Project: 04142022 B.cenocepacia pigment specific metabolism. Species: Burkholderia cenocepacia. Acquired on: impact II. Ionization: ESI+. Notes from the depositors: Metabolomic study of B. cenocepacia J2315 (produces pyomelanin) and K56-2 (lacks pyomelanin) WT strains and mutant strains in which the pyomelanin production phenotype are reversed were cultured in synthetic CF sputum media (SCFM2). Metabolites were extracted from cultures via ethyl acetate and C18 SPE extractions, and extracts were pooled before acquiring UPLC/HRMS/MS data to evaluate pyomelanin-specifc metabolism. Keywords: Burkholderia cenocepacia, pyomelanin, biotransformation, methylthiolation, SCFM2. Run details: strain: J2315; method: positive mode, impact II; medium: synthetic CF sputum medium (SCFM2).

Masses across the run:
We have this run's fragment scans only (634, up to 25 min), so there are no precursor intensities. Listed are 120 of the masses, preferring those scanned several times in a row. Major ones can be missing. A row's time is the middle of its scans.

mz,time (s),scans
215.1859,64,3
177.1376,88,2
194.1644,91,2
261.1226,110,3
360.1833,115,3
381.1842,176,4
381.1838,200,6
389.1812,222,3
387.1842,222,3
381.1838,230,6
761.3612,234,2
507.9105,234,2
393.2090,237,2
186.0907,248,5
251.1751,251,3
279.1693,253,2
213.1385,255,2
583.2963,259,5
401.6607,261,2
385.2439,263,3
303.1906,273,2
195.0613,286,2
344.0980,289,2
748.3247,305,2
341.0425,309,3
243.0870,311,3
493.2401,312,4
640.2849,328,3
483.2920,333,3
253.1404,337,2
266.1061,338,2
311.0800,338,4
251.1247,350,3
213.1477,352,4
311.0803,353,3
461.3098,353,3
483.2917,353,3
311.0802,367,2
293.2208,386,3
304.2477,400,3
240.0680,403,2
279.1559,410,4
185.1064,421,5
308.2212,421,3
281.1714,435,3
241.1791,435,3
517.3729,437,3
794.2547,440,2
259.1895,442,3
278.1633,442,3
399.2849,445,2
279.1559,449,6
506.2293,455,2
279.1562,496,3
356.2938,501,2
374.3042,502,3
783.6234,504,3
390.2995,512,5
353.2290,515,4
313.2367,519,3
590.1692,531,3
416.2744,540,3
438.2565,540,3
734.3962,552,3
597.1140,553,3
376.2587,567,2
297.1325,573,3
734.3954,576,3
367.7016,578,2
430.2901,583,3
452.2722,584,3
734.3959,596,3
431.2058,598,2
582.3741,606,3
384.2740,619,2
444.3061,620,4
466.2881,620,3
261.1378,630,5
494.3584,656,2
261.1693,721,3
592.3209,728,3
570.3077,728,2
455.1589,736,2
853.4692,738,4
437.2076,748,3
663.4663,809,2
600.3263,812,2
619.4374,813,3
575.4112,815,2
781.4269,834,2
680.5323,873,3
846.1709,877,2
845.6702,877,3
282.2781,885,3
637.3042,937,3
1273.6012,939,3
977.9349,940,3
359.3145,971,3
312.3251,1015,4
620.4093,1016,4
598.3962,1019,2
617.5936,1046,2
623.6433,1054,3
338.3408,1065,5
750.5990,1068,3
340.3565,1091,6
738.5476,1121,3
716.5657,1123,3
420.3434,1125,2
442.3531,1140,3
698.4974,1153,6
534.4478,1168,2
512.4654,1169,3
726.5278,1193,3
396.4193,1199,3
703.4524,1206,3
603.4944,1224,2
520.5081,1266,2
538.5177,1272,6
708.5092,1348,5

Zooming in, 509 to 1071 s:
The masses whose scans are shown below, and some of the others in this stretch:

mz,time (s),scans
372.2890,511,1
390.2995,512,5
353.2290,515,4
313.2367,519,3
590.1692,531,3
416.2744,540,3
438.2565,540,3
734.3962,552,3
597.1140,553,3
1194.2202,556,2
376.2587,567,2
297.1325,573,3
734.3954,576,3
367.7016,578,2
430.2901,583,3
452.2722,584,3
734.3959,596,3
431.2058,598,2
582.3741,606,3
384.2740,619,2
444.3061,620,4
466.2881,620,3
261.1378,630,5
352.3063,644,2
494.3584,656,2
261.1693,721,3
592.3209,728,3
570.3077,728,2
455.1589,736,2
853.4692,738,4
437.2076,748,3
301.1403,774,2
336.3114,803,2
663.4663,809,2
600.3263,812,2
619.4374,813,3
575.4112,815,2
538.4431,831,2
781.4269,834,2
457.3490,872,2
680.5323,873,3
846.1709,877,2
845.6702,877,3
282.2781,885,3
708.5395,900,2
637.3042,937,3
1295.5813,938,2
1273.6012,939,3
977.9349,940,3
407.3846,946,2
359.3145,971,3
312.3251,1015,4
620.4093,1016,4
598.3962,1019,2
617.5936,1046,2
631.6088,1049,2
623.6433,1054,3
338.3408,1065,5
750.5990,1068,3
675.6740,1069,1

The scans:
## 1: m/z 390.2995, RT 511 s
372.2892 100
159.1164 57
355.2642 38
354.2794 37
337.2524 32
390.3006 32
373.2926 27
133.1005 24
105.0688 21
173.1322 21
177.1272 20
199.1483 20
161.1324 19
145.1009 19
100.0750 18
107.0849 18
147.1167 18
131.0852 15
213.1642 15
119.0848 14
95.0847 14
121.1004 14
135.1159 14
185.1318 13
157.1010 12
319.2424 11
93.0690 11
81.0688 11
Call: The ion is C24H40NO3+. This ion alone may not settle the call.

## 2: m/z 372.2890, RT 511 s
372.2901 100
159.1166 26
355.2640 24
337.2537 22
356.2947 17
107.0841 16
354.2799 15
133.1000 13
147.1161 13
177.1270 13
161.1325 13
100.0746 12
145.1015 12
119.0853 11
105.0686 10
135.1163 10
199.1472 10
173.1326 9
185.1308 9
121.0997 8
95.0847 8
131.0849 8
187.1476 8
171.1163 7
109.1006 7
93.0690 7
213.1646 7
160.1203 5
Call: Small ions: 171.1163 C13H15+, 147.1161 C11H15+, 135.1163 C10H15+, 133.1000 C10H13+, 131.0849 C10H11+, 121.0997 C9H13+, 119.0853 C9H11+, 109.1006 C8H13+, 107.0841 C8H11+, 105.0686 C8H9+, 95.0847 C7H11+, 93.0690 C7H9+.

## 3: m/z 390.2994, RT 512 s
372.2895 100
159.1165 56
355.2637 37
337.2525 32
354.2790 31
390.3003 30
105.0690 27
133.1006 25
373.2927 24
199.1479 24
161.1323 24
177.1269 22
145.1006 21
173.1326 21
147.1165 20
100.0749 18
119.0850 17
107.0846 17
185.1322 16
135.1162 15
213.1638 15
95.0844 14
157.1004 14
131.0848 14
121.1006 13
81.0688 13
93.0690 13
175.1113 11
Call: The ion is C24H40NO3+. This ion alone may not settle the call. (p = 0.97).
Peak formulas, by exact mass: 81.0688: C6H9+ | 93.0690: C7H9+ | 95.0844: C7H11+ | 100.0749: C5H10NO+ | 105.0690: C8H9+ | 107.0846: C8H11+ | 119.0850: C9H11+ | 121.1006: C9H13+ | 131.0848: C10H11+ | 133.1006: C10H13+ | 135.1162: C10H15+ | 145.1006: C11H13+ | 147.1165: C11H15+ | 157.1004: C12H13+ | 159.1165: C12H15+ | 161.1323: C12H17+ | 175.1113: C12H15O+ | 177.1269: C12H17O+ | 390.3003: C24H40NO3+ precursor

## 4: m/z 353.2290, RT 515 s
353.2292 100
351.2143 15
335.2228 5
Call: The ion is C18H34NaO5+. This scan alone may not settle the call.

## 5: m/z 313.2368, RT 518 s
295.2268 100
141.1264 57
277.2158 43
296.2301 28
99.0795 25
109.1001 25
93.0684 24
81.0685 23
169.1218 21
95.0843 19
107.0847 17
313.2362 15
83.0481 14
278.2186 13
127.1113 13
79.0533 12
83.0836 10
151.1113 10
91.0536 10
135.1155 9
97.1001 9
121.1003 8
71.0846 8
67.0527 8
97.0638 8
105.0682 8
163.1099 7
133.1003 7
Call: The ion is C18H33O4+. (p = 1.00).
Peak formulas, by exact mass: 71.0846: C5H11+ | 79.0533: C6H7+ | 81.0685: C6H9+ | 83.0481: C5H7O+ | 91.0536: C7H7+ | 93.0684: C7H9+ | 95.0843: C7H11+ | 97.0638: C6H9O+ | 97.1001: C7H13+ | 99.0795: C6H11O+ | 105.0682: C8H9+ | 107.0847: C8H11+ | 109.1001: C8H13+ | 121.1003: C9H13+ (C9H20O4 lost) | 127.1113: C8H15O+ (C10H18O3 lost) | 133.1003: C10H13+ | 135.1155: C10H15+ (C8H18O4 lost) | 141.1264: C9H17O+ (C9H16O3 lost) | 151.1113: C10H15O+ (C8H18O3 lost) | 163.1099: C11H15O+ | 169.1218: C10H17O2+ (C8H16O2 lost) | 313.2362: C18H33O4+ precursor

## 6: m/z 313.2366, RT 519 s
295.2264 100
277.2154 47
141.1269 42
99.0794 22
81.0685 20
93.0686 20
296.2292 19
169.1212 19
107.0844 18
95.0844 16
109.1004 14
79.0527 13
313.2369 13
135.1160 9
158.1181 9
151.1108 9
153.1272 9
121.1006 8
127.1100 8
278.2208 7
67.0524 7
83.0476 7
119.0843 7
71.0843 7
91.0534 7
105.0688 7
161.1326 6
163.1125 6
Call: The ion is C18H33O4+. (p = 1.00).
Peak formulas, by exact mass: 71.0843: C5H11+ | 79.0527: C6H7+ | 81.0685: C6H9+ | 83.0476: C5H7O+ | 91.0534: C7H7+ | 93.0686: C7H9+ | 95.0844: C7H11+ | 99.0794: C6H11O+ | 105.0688: C8H9+ | 107.0844: C8H11+ | 109.1004: C8H13+ | 119.0843: C9H11+ | 121.1006: C9H13+ (C9H20O4 lost) | 127.1100: C8H15O+ (C10H18O3 lost) | 135.1160: C10H15+ (C8H18O4 lost) | 141.1269: C9H17O+ (C9H16O3 lost) | 151.1108: C10H15O+ (C8H18O3 lost) | 153.1272: C10H17O+ (C8H16O3 lost) | 169.1212: C10H17O2+ (C8H16O2 lost) | 313.2369: C18H33O4+ precursor

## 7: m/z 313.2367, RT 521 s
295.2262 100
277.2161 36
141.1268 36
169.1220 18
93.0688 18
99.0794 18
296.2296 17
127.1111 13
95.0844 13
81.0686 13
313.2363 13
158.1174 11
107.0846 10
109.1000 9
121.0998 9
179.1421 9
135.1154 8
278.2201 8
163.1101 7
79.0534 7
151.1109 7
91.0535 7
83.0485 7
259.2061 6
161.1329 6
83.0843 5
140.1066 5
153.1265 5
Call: The ion is C18H33O4+.

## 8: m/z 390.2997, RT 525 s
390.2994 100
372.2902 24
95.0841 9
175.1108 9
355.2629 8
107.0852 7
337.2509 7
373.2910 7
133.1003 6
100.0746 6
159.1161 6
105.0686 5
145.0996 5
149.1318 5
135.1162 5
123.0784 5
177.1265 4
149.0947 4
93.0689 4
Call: Ion C24H40NO3+, likely [M+H]+ of C24H39NO3; structure open. (p = 0.93). Class: Steroids and steroid derivatives.
Chance of each structure for C24H39NO3 [M+H]+: CC(CCC(N)=O)C1CCC2C3C(=O)CC4CC(O)CCC4(C)C3CCC12C (0.15) | CC(CCC(N)=O)C1CCC2C3CC(=O)C4CC(O)CCC4(C)C3CCC12C (in silico) (0.11) | CC(CCC(=O)O)C1(C)CCC2C3CCC4NC(=O)CCC4(C)C3CCC21C (0.07) | other (0.67)
Peak formulas, by exact mass: 93.0689: C7H9+ | 95.0841: C7H11+ | 100.0746: C5H10NO+ | 105.0686: C8H9+ | 107.0852: C8H11+ | 133.1003: C10H13+ | 135.1162: C10H15+ | 145.0996: C11H13+ | 149.0947: C10H13O+ | 149.1318: C11H17+ | 159.1161: C12H15+ | 175.1108: C12H15O+ | 177.1265: C12H17O+ | 337.2509: C24H33O+ (2 H2O + NH3 lost) | 390.2994: C24H40NO3+ precursor

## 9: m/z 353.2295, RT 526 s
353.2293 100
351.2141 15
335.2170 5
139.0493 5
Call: The ion is C18H34NaO5+. This scan alone may not settle the call.

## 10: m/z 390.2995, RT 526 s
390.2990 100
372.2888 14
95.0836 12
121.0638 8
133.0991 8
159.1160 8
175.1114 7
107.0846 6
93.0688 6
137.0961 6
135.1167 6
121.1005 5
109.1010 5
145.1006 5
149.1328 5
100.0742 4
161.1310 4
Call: The ion is C24H40NO3+. (p = 0.98). Class: Steroids and steroid derivatives.
Chance of each structure for C24H39NO3 [M+H]+: CC(CCC(=O)O)C1CCC2C3CCC4CC(=NO)CCC4(C)C3CCC12C (0.12) | CC(CCC(=O)O)C1CCC2C3CCC4N(C)C(=O)CCC4(C)C3CCC12C (0.09) | CC1CC2NC(=O)CCC2(C)C2CCC3(C)C(C(C)CCC(=O)O)CCC3C12 (0.07) | CC(CCC(N)=O)C1CCC2C3CC(=O)C4CC(O)CCC4(C)C3CCC12C (in silico) (0.07) | CC(CCC(N)=O)C1CCC2C3C(=O)CC4CC(O)CCC4(C)C3CCC12C (0.03) | other (0.62)
Peak formulas, by exact mass: 93.0688: C7H9+ | 100.0742: C5H10NO+ | 107.0846: C8H11+ | 109.1010: C8H13+ | 121.0638: C8H9O+ | 121.1005: C9H13+ | 135.1167: C10H15+ | 145.1006: C11H13+ | 159.1160: C12H15+ | 161.1310: C12H17+ | 175.1114: C12H15O+ | 390.2990: C24H40NO3+ precursor

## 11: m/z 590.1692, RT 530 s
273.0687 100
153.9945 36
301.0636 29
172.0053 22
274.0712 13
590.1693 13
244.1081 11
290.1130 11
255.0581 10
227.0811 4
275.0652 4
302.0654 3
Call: Best ion formula, uncertain: C29H28N5O7S+. (p = 0.61).
Peak formulas, by exact mass: 153.9945: C6H4NO2S+ | 172.0053: C6H6NO3S+ | 244.1081: C15H16O3+• | 255.0581: C8H9N5O5+• | 275.0652: C13H11N2O5+ | 590.1693: C29H28N5O7S+ precursor

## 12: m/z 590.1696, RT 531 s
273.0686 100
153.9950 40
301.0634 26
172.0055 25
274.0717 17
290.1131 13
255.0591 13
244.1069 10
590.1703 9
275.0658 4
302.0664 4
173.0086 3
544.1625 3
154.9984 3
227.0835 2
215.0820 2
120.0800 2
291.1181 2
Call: Best ion formula, uncertain: C29H28N5O7S+. (p = 0.61).
Peak formulas, by exact mass: 153.9950: C6H4NO2S+ | 172.0055: C6H6NO3S+ | 244.1069: C13H14N3O2+ | 255.0591: C10H11N2O6+ | 590.1703: C29H28N5O7S+ precursor

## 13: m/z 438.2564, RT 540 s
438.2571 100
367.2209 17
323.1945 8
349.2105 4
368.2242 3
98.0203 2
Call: Candidate ion formulas, none certain: C20H37N3NaO6+, score 0.17.

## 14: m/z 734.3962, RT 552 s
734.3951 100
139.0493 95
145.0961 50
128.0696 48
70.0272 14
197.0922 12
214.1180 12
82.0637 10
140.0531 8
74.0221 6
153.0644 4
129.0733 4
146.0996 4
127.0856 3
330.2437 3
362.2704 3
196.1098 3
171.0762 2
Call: Small ions: 145.0961 C6H13N2O2+, 139.0493 C6H7N2O2+, 128.0696 C6H10NO2+.

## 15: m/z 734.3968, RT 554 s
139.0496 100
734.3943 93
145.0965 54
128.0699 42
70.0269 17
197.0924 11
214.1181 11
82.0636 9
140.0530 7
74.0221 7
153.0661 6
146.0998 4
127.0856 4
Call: Small ions: 145.0965 C6H13N2O2+, 139.0496 C6H7N2O2+, 128.0699 C6H10NO2+.

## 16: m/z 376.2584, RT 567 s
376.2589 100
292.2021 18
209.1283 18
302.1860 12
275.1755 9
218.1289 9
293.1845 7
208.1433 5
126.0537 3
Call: Tentatively CC(C)(C)C(=O)Nc1cc(NC(=O)C(C)(C)C)cc(NC(=O)C(C)(C)C)c1 (C21H33N3O3, [M+H]+). (p = 0.70). Class: Benzene and substituted derivatives.
Chance of each structure for C21H33N3O3 [M+H]+: CC(C)(C)C(=O)Nc1cc(NC(=O)C(C)(C)C)cc(NC(=O)C(C)(C)C)c1 (0.70) | other (0.30)
Peak formulas, by exact mass: 126.0537: C6H8NO2+ | 208.1433: C11H18N3O+ (C10H16O2 lost) | 218.1289: C14H18O2+• | 292.2021: C18H28O3+• | 293.1845: C16H25N2O3+ (C5H9N lost) | 302.1860: C19H26O3+• | 376.2589: C21H34N3O3+ precursor

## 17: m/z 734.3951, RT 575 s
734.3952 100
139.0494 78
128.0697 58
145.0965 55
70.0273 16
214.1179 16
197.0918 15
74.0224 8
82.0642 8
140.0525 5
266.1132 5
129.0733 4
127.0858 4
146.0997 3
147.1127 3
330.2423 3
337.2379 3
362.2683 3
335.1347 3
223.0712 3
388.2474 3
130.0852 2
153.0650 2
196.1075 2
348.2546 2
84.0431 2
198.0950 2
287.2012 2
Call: Small ions: 145.0965 C6H13N2O2+, 139.0494 C6H7N2O2+, 128.0697 C6H10NO2+, 127.0858 C6H11N2O+, 82.0642 C5H8N+.

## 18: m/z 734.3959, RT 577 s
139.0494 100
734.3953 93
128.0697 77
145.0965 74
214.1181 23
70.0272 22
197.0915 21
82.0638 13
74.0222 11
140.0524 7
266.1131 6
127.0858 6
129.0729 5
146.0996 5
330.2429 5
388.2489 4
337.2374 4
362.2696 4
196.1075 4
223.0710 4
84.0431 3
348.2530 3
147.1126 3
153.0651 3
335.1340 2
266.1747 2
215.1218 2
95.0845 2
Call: Small ions: 145.0965 C6H13N2O2+, 139.0494 C6H7N2O2+, 128.0697 C6H10NO2+, 127.0858 C6H11N2O+.

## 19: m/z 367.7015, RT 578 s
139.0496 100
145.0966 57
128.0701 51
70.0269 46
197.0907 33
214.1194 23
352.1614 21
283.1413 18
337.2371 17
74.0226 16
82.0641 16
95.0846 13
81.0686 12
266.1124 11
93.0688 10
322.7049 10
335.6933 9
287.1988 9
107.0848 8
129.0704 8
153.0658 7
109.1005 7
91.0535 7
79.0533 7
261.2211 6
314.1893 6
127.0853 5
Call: Small ions: 145.0966 C6H13N2O2+, 139.0496 C6H7N2O2+, 128.0701 C6H10NO2+, 109.1005 C8H13+, 107.0848 C8H11+, 95.0846 C7H11+, 93.0688 C7H9+, 91.0535 C7H7+, 82.0641 C5H8N+, 79.0533 C6H7+, 74.0226 C2H4NO2+.

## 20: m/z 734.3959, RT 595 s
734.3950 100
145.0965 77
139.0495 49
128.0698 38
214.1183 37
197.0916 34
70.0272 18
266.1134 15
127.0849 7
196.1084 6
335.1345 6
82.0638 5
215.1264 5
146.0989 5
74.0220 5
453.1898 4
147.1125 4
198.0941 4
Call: Small ions: 145.0965 C6H13N2O2+, 139.0495 C6H7N2O2+, 128.0698 C6H10NO2+.

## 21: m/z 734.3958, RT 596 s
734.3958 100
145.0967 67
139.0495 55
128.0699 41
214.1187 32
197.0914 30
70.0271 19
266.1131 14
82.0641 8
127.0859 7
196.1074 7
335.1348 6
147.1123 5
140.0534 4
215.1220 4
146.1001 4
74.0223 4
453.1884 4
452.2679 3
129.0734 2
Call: Small ions: 147.1123 C6H15N2O2+, 145.0967 C6H13N2O2+, 139.0495 C6H7N2O2+, 128.0699 C6H10NO2+, 127.0859 C6H11N2O+, 82.0641 C5H8N+.

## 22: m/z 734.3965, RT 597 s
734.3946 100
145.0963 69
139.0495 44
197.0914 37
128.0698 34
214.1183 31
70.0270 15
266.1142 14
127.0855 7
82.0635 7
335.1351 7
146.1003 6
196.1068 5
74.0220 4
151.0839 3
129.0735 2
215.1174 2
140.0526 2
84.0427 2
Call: Small ions: 145.0963 C6H13N2O2+, 139.0495 C6H7N2O2+, 128.0698 C6H10NO2+, 127.0855 C6H11N2O+.

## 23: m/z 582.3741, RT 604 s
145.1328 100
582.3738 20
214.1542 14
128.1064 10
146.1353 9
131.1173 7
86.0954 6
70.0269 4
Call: Small ions: 145.1328 C7H17N2O+, 131.1173 C6H15N2O+, 128.1064 C7H14NO+, 86.0954 C5H12N+.

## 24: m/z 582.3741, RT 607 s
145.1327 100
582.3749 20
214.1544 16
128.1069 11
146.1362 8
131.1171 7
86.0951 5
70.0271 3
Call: Small ions: 145.1327 C7H17N2O+, 131.1171 C6H15N2O+.

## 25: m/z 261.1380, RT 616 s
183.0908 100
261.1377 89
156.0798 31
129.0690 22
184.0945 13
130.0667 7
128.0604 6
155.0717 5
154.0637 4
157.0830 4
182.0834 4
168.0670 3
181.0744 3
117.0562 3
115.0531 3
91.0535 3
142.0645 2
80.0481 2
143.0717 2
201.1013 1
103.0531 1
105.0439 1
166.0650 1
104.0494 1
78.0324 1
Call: Tentatively 2,5-dibenzylpyrazine, c1ccc(Cc2cnc(Cc3ccccc3)cn2)cc1 or a related isomer (C18H16N2, [M+H]+). (p = 0.58).
Chance of each structure for C18H16N2 [M+H]+: 2,5-dibenzylpyrazine, c1ccc(Cc2cnc(Cc3ccccc3)cn2)cc1 (0.37) | 4,6-dibenzylpyrimidine, c1ccc(Cc2cc(Cc3ccccc3)ncn2)cc1 (0.04) | other (0.59)
Peak formulas, by exact mass: 129.0690: C10H9+ (C8H8N2 lost) | 154.0637: C11H8N+ (C7H9N lost) | 156.0798: C11H10N+ (C7H7N lost) | 183.0908: C12H11N2+ (C6H6 lost) | 261.1377: C18H17N2+ precursor

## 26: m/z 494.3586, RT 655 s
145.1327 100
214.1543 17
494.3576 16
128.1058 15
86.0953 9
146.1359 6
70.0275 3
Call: Small ions: 145.1327 C7H17N2O+, 128.1058 C7H14NO+, 86.0953 C5H12N+.

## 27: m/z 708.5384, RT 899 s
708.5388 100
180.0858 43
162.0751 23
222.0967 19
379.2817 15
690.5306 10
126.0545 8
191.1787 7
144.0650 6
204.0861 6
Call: Tentatively Bacteriohopanetetrol carbapseudopentose ether, CC(CCC(O)C(O)C(O)COC1C(N)C(O)C(O)C1(O)CO)C1CCC2(C)C1CCC1(C)C2CCC2C3(C)CCCC(C)(C)C3CCC21C (C41H73NO8, [M+H]+). (p = 0.65). Class: Prenol lipids.
Chance of each structure for C41H73NO8 [M+H]+: Bacteriohopanetetrol carbapseudopentose ether, CC(CCC(O)C(O)C(O)COC1C(N)C(O)C(O)C1(O)CO)C1CCC2(C)C1CCC1(C)C2CCC2C3(C)CCCC(C)(C)C3CCC21C (0.65) | Bacteriohopanetetrol glucosamine, CC(CCC(O)C(O)C(O)COC1OC(CO)C(O)C(O)C1N)C1CCC2(C)C1CCC1(C)C2CCC2C3(C)CCCC(C)(C)C3CCC21C (0.04) | other (0.31)
Peak formulas, by exact mass: 126.0545: C6H8NO2+ | 144.0650: C6H10NO3+ | 162.0751: C6H12NO4+ | 180.0858: C6H14NO5+ | 191.1787: C14H23+ | 204.0861: C8H14NO5+ | 379.2817: C23H39O4+ | 708.5388: C41H74NO8+ precursor

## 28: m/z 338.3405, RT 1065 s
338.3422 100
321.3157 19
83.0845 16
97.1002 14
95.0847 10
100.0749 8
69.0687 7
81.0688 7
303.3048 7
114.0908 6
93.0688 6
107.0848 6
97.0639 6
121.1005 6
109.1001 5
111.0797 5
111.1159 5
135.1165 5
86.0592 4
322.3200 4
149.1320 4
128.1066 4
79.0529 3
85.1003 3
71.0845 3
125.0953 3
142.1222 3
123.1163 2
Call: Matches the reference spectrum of FA 22:1 amide: C22H43NO, ion [M+H]+. Compound class: fatty acid amide.
Peak formulas, by exact mass: 69.0687: C5H9+ | 71.0845: C5H11+ | 79.0529: C6H7+ | 81.0688: C6H9+ | 83.0845: C6H11+ | 85.1003: C6H13+ | 86.0592: C4H8NO+ | 93.0688: C7H9+ | 95.0847: C7H11+ | 97.0639: C6H9O+ | 97.1002: C7H13+ | 100.0749: C5H10NO+ | 107.0848: C8H11+ | 109.1001: C8H13+ | 111.0797: C7H11O+ | 111.1159: C8H15+ | 114.0908: C6H12NO+ | 121.1005: C9H13+ | 123.1163: C9H15+ | 125.0953: C8H13O+ | 128.1066: C7H14NO+ | 135.1165: C10H15+ | 142.1222: C8H16NO+ (C14H28 lost) | 149.1320: C11H17+ | 338.3422: C22H44NO+ precursor

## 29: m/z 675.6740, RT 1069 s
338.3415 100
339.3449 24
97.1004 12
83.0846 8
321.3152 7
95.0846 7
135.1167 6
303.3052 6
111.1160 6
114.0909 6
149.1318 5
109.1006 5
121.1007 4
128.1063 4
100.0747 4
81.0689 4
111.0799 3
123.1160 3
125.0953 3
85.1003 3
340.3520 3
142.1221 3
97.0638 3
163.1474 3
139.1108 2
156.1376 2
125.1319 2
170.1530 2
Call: Comes out with scan 28, and the two masses fit one molecule, C22H43NO, as [M+H]+ there and [2M+H]+ here. So this ion is probably C44H87N2O2+.

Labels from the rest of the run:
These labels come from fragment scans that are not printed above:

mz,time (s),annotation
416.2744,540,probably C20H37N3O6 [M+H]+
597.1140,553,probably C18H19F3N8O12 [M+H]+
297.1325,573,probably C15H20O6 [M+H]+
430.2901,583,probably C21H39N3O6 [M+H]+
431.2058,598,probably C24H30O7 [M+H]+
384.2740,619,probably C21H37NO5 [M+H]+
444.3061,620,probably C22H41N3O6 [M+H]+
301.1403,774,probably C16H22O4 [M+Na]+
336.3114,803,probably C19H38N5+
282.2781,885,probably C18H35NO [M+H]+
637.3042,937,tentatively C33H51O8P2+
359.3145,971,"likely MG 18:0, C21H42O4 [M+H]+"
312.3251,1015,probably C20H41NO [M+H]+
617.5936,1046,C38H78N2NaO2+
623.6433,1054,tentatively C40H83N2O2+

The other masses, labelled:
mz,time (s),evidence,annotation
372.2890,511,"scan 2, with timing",probably [M+H-H2O]+ of the molecule that gives 390.2995 (C24H39NO3)
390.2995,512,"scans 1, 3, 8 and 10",probably C24H39NO3 [M+H]+
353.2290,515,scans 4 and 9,probably C18H34NaO5+
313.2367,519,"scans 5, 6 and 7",C18H33O4+
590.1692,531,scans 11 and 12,tentatively C29H28N5O7S+
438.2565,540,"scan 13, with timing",probably [M+Na]+ of the molecule that gives 416.2744 (C20H37N3O6)
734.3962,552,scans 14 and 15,unknown
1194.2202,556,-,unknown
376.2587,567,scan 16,"tentatively CC(C)(C)C(=O)Nc1cc(NC(=O)C(C)(C)C)cc(NC(=O)C(C)(C)C)c1, C21H33N3O3 [M+H]+, usually a lab contaminant"
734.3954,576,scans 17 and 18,unknown
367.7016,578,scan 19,unknown
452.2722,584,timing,probably [M+Na]+ of the molecule that gives 430.2901 (C21H39N3O6)
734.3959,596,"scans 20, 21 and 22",unknown
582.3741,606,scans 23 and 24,unknown
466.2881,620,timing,probably [M+Na]+ of the molecule that gives 444.3061 (C22H41N3O6)
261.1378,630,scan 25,"tentatively 2,5-dibenzylpyrazine or an isomer, C18H16N2 [M+H]+"
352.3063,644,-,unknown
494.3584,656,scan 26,unknown
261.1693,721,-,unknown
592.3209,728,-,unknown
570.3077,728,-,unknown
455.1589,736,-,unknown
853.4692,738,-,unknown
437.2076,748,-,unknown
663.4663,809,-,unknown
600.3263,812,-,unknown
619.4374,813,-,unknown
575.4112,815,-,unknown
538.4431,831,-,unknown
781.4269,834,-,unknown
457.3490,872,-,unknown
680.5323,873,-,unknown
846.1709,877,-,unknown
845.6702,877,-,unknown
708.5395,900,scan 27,"tentatively Bacteriohopanetetrol carbapseudopentose ether, C41H73NO8 [M+H]+"
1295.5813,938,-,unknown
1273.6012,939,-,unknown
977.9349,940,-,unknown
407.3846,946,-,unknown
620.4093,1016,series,"likely an ethoxylated polymer, one of a series 44.026 Da apart in neutral mass"
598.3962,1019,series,"likely an ethoxylated polymer, one of a series 44.026 Da apart in neutral mass"
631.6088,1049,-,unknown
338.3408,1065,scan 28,"putatively FA 22:1 amide, C22H43NO [M+H]+, usually a lab contaminant"
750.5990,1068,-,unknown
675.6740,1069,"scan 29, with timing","probably [2M+H]+ of the molecule that gives 338.3408 (putatively FA 22:1 amide), usually a lab contaminant"

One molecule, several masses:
- At 512 s, 2 masses probably come from one molecule, C24H39NO3: 390.2995 [M+H]+ and 372.2890 [M+H-H2O]+.
- At 540 s, 2 masses probably come from one molecule, C20H37N3O6: 416.2744 [M+H]+ and 438.2565 [M+Na]+.
- At 583 s, 2 masses probably come from one molecule, C21H39N3O6: 430.2901 [M+H]+ and 452.2722 [M+Na]+.
- At 620 s, 2 masses probably come from one molecule, C22H41N3O6: 444.3061 [M+H]+ and 466.2881 [M+Na]+.
- At 1065 s, 2 masses probably come from one molecule, putatively FA 22:1 amide (C22H43NO), usually a lab contaminant: 338.3408 [M+H]+ and 675.6740 [2M+H]+.